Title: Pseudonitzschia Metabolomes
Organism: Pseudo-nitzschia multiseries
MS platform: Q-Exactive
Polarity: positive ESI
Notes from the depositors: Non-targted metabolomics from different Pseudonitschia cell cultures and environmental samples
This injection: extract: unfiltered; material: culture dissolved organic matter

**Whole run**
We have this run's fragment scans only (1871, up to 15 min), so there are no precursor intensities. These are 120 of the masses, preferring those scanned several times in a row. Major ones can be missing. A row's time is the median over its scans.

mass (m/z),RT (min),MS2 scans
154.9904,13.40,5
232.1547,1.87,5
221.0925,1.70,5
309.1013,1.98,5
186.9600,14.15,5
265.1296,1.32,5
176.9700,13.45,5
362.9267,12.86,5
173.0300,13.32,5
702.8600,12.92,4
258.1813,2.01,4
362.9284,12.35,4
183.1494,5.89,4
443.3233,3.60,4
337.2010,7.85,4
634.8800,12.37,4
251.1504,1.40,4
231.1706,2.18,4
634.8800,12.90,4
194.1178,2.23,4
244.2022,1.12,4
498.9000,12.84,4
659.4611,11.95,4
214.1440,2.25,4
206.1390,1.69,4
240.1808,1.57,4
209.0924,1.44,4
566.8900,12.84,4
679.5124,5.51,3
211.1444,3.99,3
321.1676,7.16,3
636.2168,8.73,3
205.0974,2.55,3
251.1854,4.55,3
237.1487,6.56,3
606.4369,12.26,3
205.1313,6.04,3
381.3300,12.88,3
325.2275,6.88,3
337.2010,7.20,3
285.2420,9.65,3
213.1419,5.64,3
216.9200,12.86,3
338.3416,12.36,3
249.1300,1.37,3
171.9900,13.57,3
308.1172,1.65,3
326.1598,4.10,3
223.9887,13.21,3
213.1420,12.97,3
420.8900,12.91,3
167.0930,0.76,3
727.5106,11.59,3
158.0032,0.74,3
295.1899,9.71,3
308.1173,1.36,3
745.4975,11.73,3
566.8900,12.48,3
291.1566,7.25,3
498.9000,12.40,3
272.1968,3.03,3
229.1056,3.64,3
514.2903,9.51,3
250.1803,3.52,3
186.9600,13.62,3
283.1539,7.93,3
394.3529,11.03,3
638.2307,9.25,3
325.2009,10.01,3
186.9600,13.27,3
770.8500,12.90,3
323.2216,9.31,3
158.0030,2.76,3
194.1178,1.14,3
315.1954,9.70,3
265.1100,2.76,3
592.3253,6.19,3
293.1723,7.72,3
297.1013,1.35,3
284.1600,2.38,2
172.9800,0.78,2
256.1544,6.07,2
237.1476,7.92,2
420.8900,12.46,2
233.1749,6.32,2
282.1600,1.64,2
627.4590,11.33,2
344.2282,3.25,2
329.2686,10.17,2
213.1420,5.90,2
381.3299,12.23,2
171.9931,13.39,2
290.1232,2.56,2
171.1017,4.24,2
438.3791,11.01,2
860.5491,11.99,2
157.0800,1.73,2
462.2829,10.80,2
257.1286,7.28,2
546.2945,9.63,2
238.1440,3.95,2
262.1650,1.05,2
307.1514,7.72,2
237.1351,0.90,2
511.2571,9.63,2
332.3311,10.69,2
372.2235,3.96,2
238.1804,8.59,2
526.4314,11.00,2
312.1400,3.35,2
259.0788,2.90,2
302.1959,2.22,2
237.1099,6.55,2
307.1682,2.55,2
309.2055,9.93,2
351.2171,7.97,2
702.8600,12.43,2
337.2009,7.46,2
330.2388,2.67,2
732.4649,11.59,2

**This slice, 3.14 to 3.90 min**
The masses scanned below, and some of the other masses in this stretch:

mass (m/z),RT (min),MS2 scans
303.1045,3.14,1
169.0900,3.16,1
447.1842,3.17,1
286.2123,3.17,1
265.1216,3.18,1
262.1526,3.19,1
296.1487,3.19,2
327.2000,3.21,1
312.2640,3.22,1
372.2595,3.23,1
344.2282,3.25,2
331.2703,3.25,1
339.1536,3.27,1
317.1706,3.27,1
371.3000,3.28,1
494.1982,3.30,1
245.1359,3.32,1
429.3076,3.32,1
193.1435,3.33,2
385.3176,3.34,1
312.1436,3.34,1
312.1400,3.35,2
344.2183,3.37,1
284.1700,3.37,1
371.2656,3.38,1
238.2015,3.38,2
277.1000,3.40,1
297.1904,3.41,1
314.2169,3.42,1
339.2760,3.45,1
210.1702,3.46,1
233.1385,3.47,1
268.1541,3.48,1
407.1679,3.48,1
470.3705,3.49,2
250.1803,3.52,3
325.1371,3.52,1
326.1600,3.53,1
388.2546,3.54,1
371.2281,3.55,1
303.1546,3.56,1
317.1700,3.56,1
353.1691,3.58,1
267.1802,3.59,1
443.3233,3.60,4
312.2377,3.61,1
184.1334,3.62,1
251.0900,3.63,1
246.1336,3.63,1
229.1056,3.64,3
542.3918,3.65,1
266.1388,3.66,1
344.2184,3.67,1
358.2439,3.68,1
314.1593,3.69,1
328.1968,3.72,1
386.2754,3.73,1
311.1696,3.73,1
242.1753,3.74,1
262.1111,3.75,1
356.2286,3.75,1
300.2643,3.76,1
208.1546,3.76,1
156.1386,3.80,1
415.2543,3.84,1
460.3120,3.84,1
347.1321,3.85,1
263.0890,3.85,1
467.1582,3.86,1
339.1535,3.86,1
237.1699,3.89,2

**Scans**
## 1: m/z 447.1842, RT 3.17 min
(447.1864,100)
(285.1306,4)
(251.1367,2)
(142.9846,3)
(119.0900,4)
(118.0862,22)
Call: Neutral losses: C6H10O5 to 285.1306. Low-mass fragments fit 118.0862 C5H12NO2+. No formula scored well. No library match.

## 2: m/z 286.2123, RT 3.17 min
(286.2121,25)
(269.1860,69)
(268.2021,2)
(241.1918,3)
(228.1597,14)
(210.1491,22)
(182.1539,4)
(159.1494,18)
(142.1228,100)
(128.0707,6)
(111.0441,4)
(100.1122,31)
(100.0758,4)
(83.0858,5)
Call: Ion C14H28N3O3+, likely [M+H]+ of C14H27N3O3; structure open. Estimated probability 0.85.
Fragment ions:
286.2121 C14H28N3O3+ precursor
269.1860 C14H25N2O3+
228.1597 C12H22NO3+
210.1491 C12H20NO2+
159.1494 C8H19N2O+
142.1228 C8H16NO+
128.0707 C6H10NO2+
100.1122 C6H14N+
100.0758 C5H10NO+
83.0858 C6H11+
Ranked candidates for C14H27N3O3 [M+H]+:
CC(=O)NCCCCCCNC(=O)CCCCC(N)=O (in silico): 0.19
not listed: 0.81

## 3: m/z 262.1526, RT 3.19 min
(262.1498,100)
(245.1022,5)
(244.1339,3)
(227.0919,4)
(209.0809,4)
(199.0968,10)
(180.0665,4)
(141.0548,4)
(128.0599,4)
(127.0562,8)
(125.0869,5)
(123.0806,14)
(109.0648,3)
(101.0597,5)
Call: Low-mass fragments fit 123.0806 C8H11O+, 109.0648 C7H9O+, 101.0597 C5H9O2+. No formula scored well. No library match.

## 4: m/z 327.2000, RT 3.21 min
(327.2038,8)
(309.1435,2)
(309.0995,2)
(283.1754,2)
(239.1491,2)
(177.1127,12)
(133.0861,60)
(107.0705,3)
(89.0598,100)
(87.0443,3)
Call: C14H30O8, seen as [M+H]+; assigned to heptaethylene glycol, OCCOCCOCCOCCOCCOCCOCCO. Estimated probability 0.98.
Fragment ions:
327.2038 C14H31O8+ precursor
177.1127 C8H17O4+ from *CCOCCOCCOCCO
133.0861 C6H13O3+ from *CCOCCOCCO
89.0598 C4H9O2+ from *CCOCCO
Ranked candidates for C14H30O8 [M+H]+:
heptaethylene glycol, OCCOCCOCCOCCOCCOCCOCCO: 0.98
not listed: 0.02

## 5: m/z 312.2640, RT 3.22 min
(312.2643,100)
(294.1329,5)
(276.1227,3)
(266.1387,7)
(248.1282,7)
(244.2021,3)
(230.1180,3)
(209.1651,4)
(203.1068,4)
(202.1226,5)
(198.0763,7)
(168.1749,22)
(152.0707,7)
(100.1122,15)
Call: Best ion formula, uncertain: C17H34N3O2+. A better scan would help confirm this. Estimated probability 0.88.
Fragment ions:
312.2643 C17H34N3O2+ precursor
244.2021 C12H26N3O2+
209.1651 C12H21N2O+
168.1749 C11H22N+
152.0707 C8H10NO2+
100.1122 C6H14N+

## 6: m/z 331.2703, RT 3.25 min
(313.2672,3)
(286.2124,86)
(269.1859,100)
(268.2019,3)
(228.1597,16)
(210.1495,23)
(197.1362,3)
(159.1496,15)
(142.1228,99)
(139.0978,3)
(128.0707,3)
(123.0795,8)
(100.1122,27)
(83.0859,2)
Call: Neutral losses: C2H7N to 286.2124. Low-mass fragments fit 159.1496 C8H19N2O+, 142.1228 C8H16NO+, 100.1122 C6H14N+. Formula candidates: C16H35N4O3+, score 0.16. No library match.

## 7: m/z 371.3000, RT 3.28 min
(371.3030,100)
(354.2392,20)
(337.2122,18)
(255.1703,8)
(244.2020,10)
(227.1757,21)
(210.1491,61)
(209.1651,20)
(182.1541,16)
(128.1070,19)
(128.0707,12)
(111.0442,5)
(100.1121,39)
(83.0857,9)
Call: Low-mass fragments fit 128.1070 C7H14NO+, 128.0707 C6H10NO2+, 111.0442 C6H7O2+, 100.1121 C6H14N+, 83.0857 C6H11+. No formula scored well. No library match.

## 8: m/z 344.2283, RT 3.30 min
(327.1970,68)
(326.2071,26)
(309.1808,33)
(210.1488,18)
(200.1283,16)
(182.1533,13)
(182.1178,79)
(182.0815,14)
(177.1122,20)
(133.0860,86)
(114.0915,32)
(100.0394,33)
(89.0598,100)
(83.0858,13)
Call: The ion is C14H34NO8+. Estimated probability 0.91.
Fragment ions:
210.1488 C12H20NO2+
182.1533 C11H20NO+
182.1178 C10H16NO2+
182.0815 C9H12NO3+
177.1122 C8H17O4+
133.0860 C6H13O3+
89.0598 C4H9O2+
83.0858 C6H11+

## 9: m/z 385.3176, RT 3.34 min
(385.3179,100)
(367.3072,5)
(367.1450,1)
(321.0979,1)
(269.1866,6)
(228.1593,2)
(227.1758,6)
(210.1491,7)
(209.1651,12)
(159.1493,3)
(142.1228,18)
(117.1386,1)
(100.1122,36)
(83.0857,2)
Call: The ion is C20H41N4O3+. Estimated probability 0.99. Likely class: Carboxylic acids and derivatives.
Fragment ions:
385.3179 C20H41N4O3+ precursor
367.3072 C20H39N4O2+
269.1866 C14H25N2O3+
228.1593 C12H22NO3+
227.1758 C12H23N2O2+
210.1491 C12H20NO2+
209.1651 C12H21N2O+
159.1493 C8H19N2O+
142.1228 C8H16NO+
100.1122 C6H14N+
83.0857 C6H11+

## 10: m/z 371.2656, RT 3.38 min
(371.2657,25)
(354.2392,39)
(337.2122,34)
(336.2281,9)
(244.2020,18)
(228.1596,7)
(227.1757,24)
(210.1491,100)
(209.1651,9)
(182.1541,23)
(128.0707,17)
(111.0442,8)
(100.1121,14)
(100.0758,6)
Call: The ion is C18H35N4O4+. Estimated probability 1.00.
Fragment ions:
371.2657 C18H35N4O4+ precursor
354.2392 C18H32N3O4+
336.2281 C18H30N3O3+
244.2020 C12H26N3O2+
228.1596 C12H22NO3+
227.1757 C12H23N2O2+
210.1491 C12H20NO2+
209.1651 C12H21N2O+
182.1541 C11H20NO+
128.0707 C6H10NO2+
111.0442 C6H7O2+
100.1121 C6H14N+
100.0758 C5H10NO+

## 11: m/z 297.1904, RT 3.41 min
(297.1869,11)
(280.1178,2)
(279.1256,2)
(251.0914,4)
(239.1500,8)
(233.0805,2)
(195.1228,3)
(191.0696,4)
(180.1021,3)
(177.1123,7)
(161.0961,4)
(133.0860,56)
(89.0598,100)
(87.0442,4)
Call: Ion C13H29O7+, likely [M+H]+ of C13H28O7; structure open. Estimated probability 0.98.
Fragment ions:
239.1500 C10H23O6+
177.1123 C8H17O4+
133.0860 C6H13O3+
89.0598 C4H9O2+
87.0442 C4H7O2+

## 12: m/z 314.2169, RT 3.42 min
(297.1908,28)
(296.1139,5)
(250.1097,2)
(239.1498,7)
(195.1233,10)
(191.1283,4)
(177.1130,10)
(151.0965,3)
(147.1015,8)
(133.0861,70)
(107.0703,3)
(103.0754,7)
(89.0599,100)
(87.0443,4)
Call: Appears at about the same time as scan 11, and the two masses fit one molecule, C13H28O7, as [M+H]+ there and [M+NH4]+ here. The ion is then C13H32NO7+.
Fragment ions:
297.1908 C13H29O7+
239.1498 C10H23O6+
195.1233 C8H19O5+
147.1015 C7H15O3+
133.0861 C6H13O3+
103.0754 C5H11O2+
89.0599 C4H9O2+

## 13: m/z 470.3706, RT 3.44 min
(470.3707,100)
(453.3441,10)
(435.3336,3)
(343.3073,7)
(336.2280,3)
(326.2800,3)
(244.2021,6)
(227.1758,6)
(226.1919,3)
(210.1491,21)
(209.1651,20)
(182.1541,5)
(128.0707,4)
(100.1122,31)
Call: Ion C24H48N5O4+, likely [M+H]+ of C24H47N5O4; structure open. Estimated probability 0.99.
Fragment ions:
470.3707 C24H48N5O4+ precursor
453.3441 C24H45N4O4+
435.3336 C24H43N4O3+
343.3073 C18H39N4O2+
326.2800 C18H36N3O2+
244.2021 C12H26N3O2+
227.1758 C12H23N2O2+
226.1919 C12H24N3O+
210.1491 C12H20NO2+
209.1651 C12H21N2O+
182.1541 C11H20NO+
128.0707 C6H10NO2+
100.1122 C6H14N+

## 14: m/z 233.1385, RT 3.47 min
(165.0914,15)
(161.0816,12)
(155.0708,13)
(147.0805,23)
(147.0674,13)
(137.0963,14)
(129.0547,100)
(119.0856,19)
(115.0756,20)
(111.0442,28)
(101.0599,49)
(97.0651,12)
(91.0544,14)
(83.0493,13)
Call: Ion C11H21O5+, likely [M+H]+ of C11H20O5; structure open. Estimated probability 0.95.
Fragment ions:
165.0914 C10H13O2+
161.0816 C7H13O4+
155.0708 C8H11O3+
147.0805 C10H11O+
137.0963 C9H13O+
129.0547 C6H9O3+
119.0856 C9H11+
115.0756 C6H11O2+
111.0442 C6H7O2+
101.0599 C5H9O2+
97.0651 C6H9O+
91.0544 C7H7+
83.0493 C5H7O+
Ranked candidates for C11H20O5 [M+H]+:
6-(5-hydroxypentoxy)-6-oxohexanoic acid, O=C(O)CCCCC(=O)OCCCCCO: 0.08
7-(4-hydroxybutoxy)-7-oxoheptanoic acid, O=C(O)CCCCCC(=O)OCCCCO: 0.06
6-O-(4-hydroxybutyl) 1-O-methyl hexanedioate, COC(=O)CCCCC(=O)OCCCCO: 0.03
not listed: 0.83

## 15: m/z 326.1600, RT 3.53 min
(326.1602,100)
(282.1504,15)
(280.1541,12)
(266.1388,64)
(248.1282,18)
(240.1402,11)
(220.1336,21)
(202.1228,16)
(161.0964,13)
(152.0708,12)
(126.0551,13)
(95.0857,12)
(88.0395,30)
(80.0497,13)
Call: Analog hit: 3-Pyrrolidineacetic acid, 2-carboxy-4-[(1Z,3E,5R)-5-carboxy-1-methyl-1,3-hexadien-1-yl]-, (2S,3S,4S)- | CC(=CC=CC(C)C(=O)O)C1CNC(C(=O)O)C1CC(=O)O | [M+H]+ | delta +14.0157 | +CH2. Likely C16H23NO6, observed as [M+H]+. Reads as one more CH2 (methylated form or homolog). The formula is firmer than the structure.
Fragment ions:
326.1602 C16H24NO6+ precursor
280.1541 C15H22NO4+
266.1388 C14H20NO4+
248.1282 C14H18NO3+
220.1336 C13H18NO2+
202.1228 C13H16NO+
161.0964 C11H13O+
152.0708 C8H10NO2+
126.0551 C6H8NO2+
95.0857 C7H11+
88.0395 C3H6NO2+
80.0497 C5H6N+

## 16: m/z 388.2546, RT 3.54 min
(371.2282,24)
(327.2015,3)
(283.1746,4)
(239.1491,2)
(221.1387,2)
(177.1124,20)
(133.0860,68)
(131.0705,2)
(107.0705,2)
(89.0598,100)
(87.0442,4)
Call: C16H34O9, seen as [M+NH4]+; assigned to Octaethylene glycol, OCCOCCOCCOCCOCCOCCOCCOCCO. Estimated probability 0.91.
Fragment ions:
371.2282 C16H35O9+
177.1124 C8H17O4+ from *CCOCCOCCOCCO
133.0860 C6H13O3+ from *CCOCCOCCO
89.0598 C4H9O2+ from *CCOCCO
Ranked candidates for C16H34O9 [M+NH4]+:
Octaethylene glycol, OCCOCCOCCOCCOCCOCCOCCOCCO: 0.91
not listed: 0.09

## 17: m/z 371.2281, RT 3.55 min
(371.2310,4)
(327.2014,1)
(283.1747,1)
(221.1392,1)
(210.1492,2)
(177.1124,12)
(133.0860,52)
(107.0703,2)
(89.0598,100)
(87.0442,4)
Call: Elutes with scan 16, and the two masses fit one molecule, C16H34O9, as [M+NH4]+ there and [M+H]+ here. The ion is then C16H35O9+.
Fragment ions:
371.2310 C16H35O9+ precursor
177.1124 C8H17O4+
133.0860 C6H13O3+
89.0598 C4H9O2+

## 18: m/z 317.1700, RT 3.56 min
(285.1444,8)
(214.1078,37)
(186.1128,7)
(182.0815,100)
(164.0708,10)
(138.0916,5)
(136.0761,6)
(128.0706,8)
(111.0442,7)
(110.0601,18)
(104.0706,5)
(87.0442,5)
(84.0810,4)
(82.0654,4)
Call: Ion C14H25N2O6+, likely [M+H]+ of C14H24N2O6; structure open. Estimated probability 0.95.
Fragment ions:
285.1444 C13H21N2O5+
214.1078 C10H16NO4+
186.1128 C9H16NO3+
182.0815 C9H12NO3+
164.0708 C9H10NO2+
138.0916 C8H12NO+
136.0761 C8H10NO+
128.0706 C6H10NO2+
111.0442 C6H7O2+
110.0601 C6H8NO+
104.0706 C4H10NO2+
87.0442 C4H7O2+
82.0654 C5H8N+
Ranked candidates for C14H24N2O6 [M+H]+:
4-{5-[(3-carboxypropyl)carbamoyl]pentanamido}butanoic acid, O=C(O)CCCNC(=O)CCCCC(=O)NCCCC(=O)O: 0.19
COC(=O)CCNC(=O)CCCCC(=O)NCCC(=O)OC (in silico): 0.15
not listed: 0.66

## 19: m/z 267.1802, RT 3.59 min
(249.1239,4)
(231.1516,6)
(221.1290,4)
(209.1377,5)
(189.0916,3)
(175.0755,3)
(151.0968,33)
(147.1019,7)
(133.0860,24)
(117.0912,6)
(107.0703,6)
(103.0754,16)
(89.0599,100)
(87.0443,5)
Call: Ion C12H27O6+, likely [M+H]+ of C12H26O6; structure open. Estimated probability 0.91. Likely class: Organooxygen compounds.
Fragment ions:
209.1377 C9H21O5+
151.0968 C6H15O4+
147.1019 C7H15O3+
133.0860 C6H13O3+
117.0912 C6H13O2+
107.0703 C4H11O3+
103.0754 C5H11O2+
89.0599 C4H9O2+
87.0443 C4H7O2+
Ranked candidates for C12H26O6 [M+H]+:
CC(CO)OCC(C)OCCOCCOCCO (in silico): 0.08
CC(CO)OC(C)COCCOCCOCCO (in silico): 0.04
CC(O)COC(C)COCCOCCOCCO (in silico): 0.03
not listed: 0.85

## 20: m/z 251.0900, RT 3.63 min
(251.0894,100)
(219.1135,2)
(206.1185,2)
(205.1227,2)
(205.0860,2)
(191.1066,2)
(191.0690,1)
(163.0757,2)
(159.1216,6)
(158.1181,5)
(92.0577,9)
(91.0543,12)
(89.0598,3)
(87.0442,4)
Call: Best ion formula, uncertain: C11H16NaO5+.

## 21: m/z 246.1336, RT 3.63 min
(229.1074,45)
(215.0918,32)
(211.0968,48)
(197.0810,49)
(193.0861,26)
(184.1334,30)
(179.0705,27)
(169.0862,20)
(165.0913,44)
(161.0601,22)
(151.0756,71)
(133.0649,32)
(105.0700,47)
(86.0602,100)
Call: The ion is C11H20NO5+. Estimated probability 1.00.
Fragment ions:
229.1074 C11H17O5+
215.0918 C10H15O5+
211.0968 C11H15O4+
197.0810 C10H13O4+
193.0861 C11H13O3+
184.1334 C10H18NO2+
179.0705 C10H11O3+
169.0862 C9H13O3+
165.0913 C10H13O2+
161.0601 C10H9O2+
151.0756 C9H11O2+
133.0649 C9H9O+
105.0700 C8H9+
86.0602 C4H8NO+

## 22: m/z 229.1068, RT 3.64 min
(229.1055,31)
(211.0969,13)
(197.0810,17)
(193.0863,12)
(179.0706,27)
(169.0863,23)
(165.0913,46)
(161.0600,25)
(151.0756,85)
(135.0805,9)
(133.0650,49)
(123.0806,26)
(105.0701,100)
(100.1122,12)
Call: The ion is C11H17O5+. Estimated probability 1.00.
Fragment ions:
229.1055 C11H17O5+ precursor
211.0969 C11H15O4+
197.0810 C10H13O4+
193.0863 C11H13O3+
179.0706 C10H11O3+
169.0863 C9H13O3+
165.0913 C10H13O2+
161.0600 C10H9O2+
151.0756 C9H11O2+
135.0805 C9H11O+
133.0650 C9H9O+
123.0806 C8H11O+
105.0701 C8H9+

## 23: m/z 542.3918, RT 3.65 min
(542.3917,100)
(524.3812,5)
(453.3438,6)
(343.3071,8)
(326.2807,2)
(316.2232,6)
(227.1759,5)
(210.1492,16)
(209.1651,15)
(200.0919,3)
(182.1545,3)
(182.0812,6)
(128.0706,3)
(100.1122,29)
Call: Ion C27H52N5O6+, likely [M+H]+ of C27H51N5O6; structure open. Estimated probability 0.97.
Fragment ions:
542.3917 C27H52N5O6+ precursor
524.3812 C27H50N5O5+
453.3438 C24H45N4O4+
343.3071 C18H39N4O2+
326.2807 C18H36N3O2+
316.2232 C15H30N3O4+
227.1759 C12H23N2O2+
210.1492 C12H20NO2+
209.1651 C12H21N2O+
200.0919 C9H14NO4+
182.1545 C11H20NO+
182.0812 C9H12NO3+
128.0706 C6H10NO2+
100.1122 C6H14N+

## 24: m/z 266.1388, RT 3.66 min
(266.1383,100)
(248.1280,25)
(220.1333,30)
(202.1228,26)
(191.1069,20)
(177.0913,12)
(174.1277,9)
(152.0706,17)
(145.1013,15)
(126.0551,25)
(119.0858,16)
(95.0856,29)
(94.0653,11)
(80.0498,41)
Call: Level 3: related to the [M+H]+ ion of 3-Pyrrolidineacetic acid, 2-carboxy-4-[(1Z,3E,5R)-5-carboxy-1-methyl-1,3-hexadien-1-yl]-, (2S,3S,4S)-, CC(=CC=CC(C)C(=O)O)C1CNC(C(=O)O)C1CC(=O)O, with -CH2O2 (-46.0055 Da). Ion C14H20NO4+, neutral C14H19NO4. The link is tentative.
Fragment ions:
266.1383 C14H20NO4+ precursor
248.1280 C14H18NO3+
220.1333 C13H18NO2+
202.1228 C13H16NO+
191.1069 C12H15O2+
174.1277 C12H16N+
152.0706 C8H10NO2+
145.1013 C11H13+
126.0551 C6H8NO2+
119.0858 C9H11+
95.0856 C7H11+
94.0653 C6H8N+
80.0498 C5H6N+

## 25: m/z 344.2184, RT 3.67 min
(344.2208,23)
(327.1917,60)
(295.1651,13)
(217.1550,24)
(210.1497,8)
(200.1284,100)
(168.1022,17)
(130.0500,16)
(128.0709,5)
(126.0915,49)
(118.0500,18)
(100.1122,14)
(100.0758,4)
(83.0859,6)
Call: Ion C16H30N3O5+, likely [M+H]+ of C16H29N3O5; structure open. Estimated probability 0.81.
Fragment ions:
344.2208 C16H30N3O5+ precursor
327.1917 C16H27N2O5+
295.1651 C15H23N2O4+
217.1550 C10H21N2O3+
210.1497 C12H20NO2+
200.1284 C10H18NO3+
168.1022 C9H14NO2+
130.0500 C5H8NO3+
128.0709 C6H10NO2+
126.0915 C7H12NO+
118.0500 C4H8NO3+
100.1122 C6H14N+
83.0859 C6H11+

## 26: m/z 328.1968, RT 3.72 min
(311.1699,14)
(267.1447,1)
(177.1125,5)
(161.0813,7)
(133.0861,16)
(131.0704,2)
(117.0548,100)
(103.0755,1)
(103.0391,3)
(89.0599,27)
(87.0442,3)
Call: Likely COC(=O)COCCOCCOCCOCCOCCO (C13H26O8, [M+NH4]+). Estimated probability 0.73.
Fragment ions:
311.1699 C13H27O8+
177.1125 C8H17O4+ from *CCOCCOCCOCCO
161.0813 C7H13O4+
133.0861 C6H13O3+ from *CCOCCOCCO
117.0548 C5H9O3+
89.0599 C4H9O2+ from *CCOCCO
Ranked candidates for C13H26O8 [M+NH4]+:
COC(=O)COCCOCCOCCOCCOCCO: 0.73
not listed: 0.27

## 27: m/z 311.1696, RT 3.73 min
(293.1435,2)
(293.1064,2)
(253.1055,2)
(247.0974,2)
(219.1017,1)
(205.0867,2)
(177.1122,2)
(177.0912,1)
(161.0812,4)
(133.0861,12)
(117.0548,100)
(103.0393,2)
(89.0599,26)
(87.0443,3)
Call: Appears at about the same time as scan 26, and together they fit one molecule, C13H26O8, as [M+NH4]+ there and [M+H]+ here. So this ion is probably C13H27O8+.
Fragment ions:
133.0861 C6H13O3+
117.0548 C5H9O3+
89.0599 C4H9O2+

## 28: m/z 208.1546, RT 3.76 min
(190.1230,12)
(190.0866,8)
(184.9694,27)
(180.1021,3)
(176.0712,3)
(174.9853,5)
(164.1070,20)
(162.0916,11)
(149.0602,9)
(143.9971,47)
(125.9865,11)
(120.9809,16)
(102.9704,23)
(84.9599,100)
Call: Best ion formula, uncertain: C9H22NO4+. This spectrum alone may not be enough to confirm it. Much of the strong signal is not assigned to this ion.

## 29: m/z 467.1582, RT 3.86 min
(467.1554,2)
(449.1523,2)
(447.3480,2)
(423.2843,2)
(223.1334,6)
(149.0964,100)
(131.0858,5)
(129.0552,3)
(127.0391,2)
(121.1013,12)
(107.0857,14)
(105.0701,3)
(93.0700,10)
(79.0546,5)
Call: Formula candidates: C19H31O11S+, score 0.88. Assuming C19H31O11S+: peaks explained: 223.1334 C13H19O3+, 149.0964 C10H13O+, 131.0858 C10H11+, 121.1013 C9H13+, 107.0857 C8H11+, 93.0700 C7H9+, 79.0546 C6H7+. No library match.

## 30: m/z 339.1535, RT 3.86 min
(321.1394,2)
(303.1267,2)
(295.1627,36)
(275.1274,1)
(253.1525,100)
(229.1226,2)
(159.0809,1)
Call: Ion C14H24N2NaO6+, likely [M+Na]+ of C14H24N2O6; structure open. This ion alone may not settle the call. Estimated probability 0.72.
Fragment ions:
295.1627 C13H24N2NaO4+
253.1525 C11H22N2NaO3+

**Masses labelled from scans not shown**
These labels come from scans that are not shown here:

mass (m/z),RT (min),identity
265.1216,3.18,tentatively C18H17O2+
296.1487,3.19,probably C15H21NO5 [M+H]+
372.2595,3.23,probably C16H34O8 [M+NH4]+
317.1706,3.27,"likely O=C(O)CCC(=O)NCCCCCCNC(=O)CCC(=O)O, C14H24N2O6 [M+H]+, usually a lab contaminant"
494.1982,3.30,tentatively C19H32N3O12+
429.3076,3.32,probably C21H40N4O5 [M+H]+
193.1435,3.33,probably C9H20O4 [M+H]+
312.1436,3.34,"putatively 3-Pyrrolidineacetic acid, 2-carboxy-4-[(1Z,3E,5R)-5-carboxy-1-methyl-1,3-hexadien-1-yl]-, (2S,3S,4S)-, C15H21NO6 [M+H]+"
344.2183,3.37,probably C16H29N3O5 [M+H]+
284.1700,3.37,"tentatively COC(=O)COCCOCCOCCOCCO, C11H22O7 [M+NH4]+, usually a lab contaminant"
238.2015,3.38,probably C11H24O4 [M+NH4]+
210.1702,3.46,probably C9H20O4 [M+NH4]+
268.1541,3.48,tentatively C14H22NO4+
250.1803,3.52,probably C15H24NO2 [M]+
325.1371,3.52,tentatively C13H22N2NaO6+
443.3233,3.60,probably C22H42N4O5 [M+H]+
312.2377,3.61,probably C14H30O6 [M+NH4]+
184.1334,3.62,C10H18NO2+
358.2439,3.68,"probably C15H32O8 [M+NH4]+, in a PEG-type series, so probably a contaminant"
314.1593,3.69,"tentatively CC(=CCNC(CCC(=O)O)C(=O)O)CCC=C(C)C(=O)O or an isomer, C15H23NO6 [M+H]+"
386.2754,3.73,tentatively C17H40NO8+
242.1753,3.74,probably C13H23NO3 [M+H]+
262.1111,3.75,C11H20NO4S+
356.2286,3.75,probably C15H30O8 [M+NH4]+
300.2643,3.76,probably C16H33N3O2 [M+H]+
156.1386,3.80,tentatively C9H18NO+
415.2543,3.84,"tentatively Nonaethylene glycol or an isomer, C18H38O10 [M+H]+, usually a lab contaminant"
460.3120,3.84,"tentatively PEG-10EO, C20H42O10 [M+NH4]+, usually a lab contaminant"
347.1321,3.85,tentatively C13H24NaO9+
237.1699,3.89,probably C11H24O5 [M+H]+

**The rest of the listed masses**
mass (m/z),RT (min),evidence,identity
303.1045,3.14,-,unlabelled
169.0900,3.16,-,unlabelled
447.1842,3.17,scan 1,unlabelled
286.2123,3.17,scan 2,probably C14H27N3O3 [M+H]+
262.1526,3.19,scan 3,unlabelled
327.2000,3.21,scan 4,"heptaethylene glycol, C14H30O8 [M+H]+, usually a lab contaminant"
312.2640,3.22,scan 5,tentatively C17H34N3O2+
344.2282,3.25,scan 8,"C14H34NO8+, in a PEG-type series, so probably a contaminant"
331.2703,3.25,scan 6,unlabelled
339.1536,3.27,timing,"probably [M+Na]+ of the molecule that gives 317.1706 (likely O=C(O)CCC(=O)NCCCCCCNC(=O)CCC(=O)O), usually a lab contaminant"
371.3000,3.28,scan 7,unlabelled
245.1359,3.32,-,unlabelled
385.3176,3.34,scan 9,C20H41N4O3+
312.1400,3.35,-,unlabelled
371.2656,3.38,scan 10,C18H35N4O4+
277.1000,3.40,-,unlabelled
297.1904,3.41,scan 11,probably C13H28O7 [M+H]+
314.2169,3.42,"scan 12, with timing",probably [M+NH4]+ of the molecule that gives 297.1904 (C13H28O7)
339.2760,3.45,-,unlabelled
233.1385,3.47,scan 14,probably C11H20O5 [M+H]+
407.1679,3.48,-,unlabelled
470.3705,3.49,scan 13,probably C24H47N5O4 [M+H]+
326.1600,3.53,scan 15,probably C16H23NO6 [M+H]+
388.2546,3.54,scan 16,"Octaethylene glycol, C16H34O9 [M+NH4]+, usually a lab contaminant"
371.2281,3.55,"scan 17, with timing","probably [M+H]+ of the molecule that gives 388.2546 (Octaethylene glycol), usually a lab contaminant"
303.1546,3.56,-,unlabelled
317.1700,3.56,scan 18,probably C14H24N2O6 [M+H]+
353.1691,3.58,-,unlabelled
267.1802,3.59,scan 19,probably C12H26O6 [M+H]+
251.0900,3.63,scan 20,tentatively C11H16NaO5+
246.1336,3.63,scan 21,C11H20NO5+
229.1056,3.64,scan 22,C11H17O5+
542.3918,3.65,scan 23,probably C27H51N5O6 [M+H]+
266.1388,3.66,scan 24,probably C14H19NO4 [M+H]+
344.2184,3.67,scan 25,probably C16H29N3O5 [M+H]+
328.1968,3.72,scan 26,"likely COC(=O)COCCOCCOCCOCCOCCO, C13H26O8 [M+NH4]+, usually a lab contaminant"
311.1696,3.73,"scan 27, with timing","probably [M+H]+ of the molecule that gives 328.1968 (likely COC(=O)COCCOCCOCCOCCOCCO), usually a lab contaminant"
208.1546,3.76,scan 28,tentatively C9H22NO4+ (the spectrum may be mixed)
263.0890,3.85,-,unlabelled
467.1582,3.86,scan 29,unlabelled
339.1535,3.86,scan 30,probably C14H24N2O6 [M+Na]+

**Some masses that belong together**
- At 3.27 min, 2 masses probably come from one molecule, likely O=C(O)CCC(=O)NCCCCCCNC(=O)CCC(=O)O (C14H24N2O6), usually a lab contaminant: 317.1706 [M+H]+ and 339.1536 [M+Na]+.
- At 3.41 min, 2 masses probably come from one molecule, C13H28O7: 297.1904 [M+H]+ and 314.2169 [M+NH4]+.
- At 3.54 min, 2 masses probably come from one molecule, Octaethylene glycol (C16H34O9), usually a lab contaminant: 388.2546 [M+NH4]+ and 371.2281 [M+H]+.
- At 3.72 min, 2 masses probably come from one molecule, likely COC(=O)COCCOCCOCCOCCOCCO (C13H26O8), usually a lab contaminant: 328.1968 [M+NH4]+ and 311.1696 [M+H]+.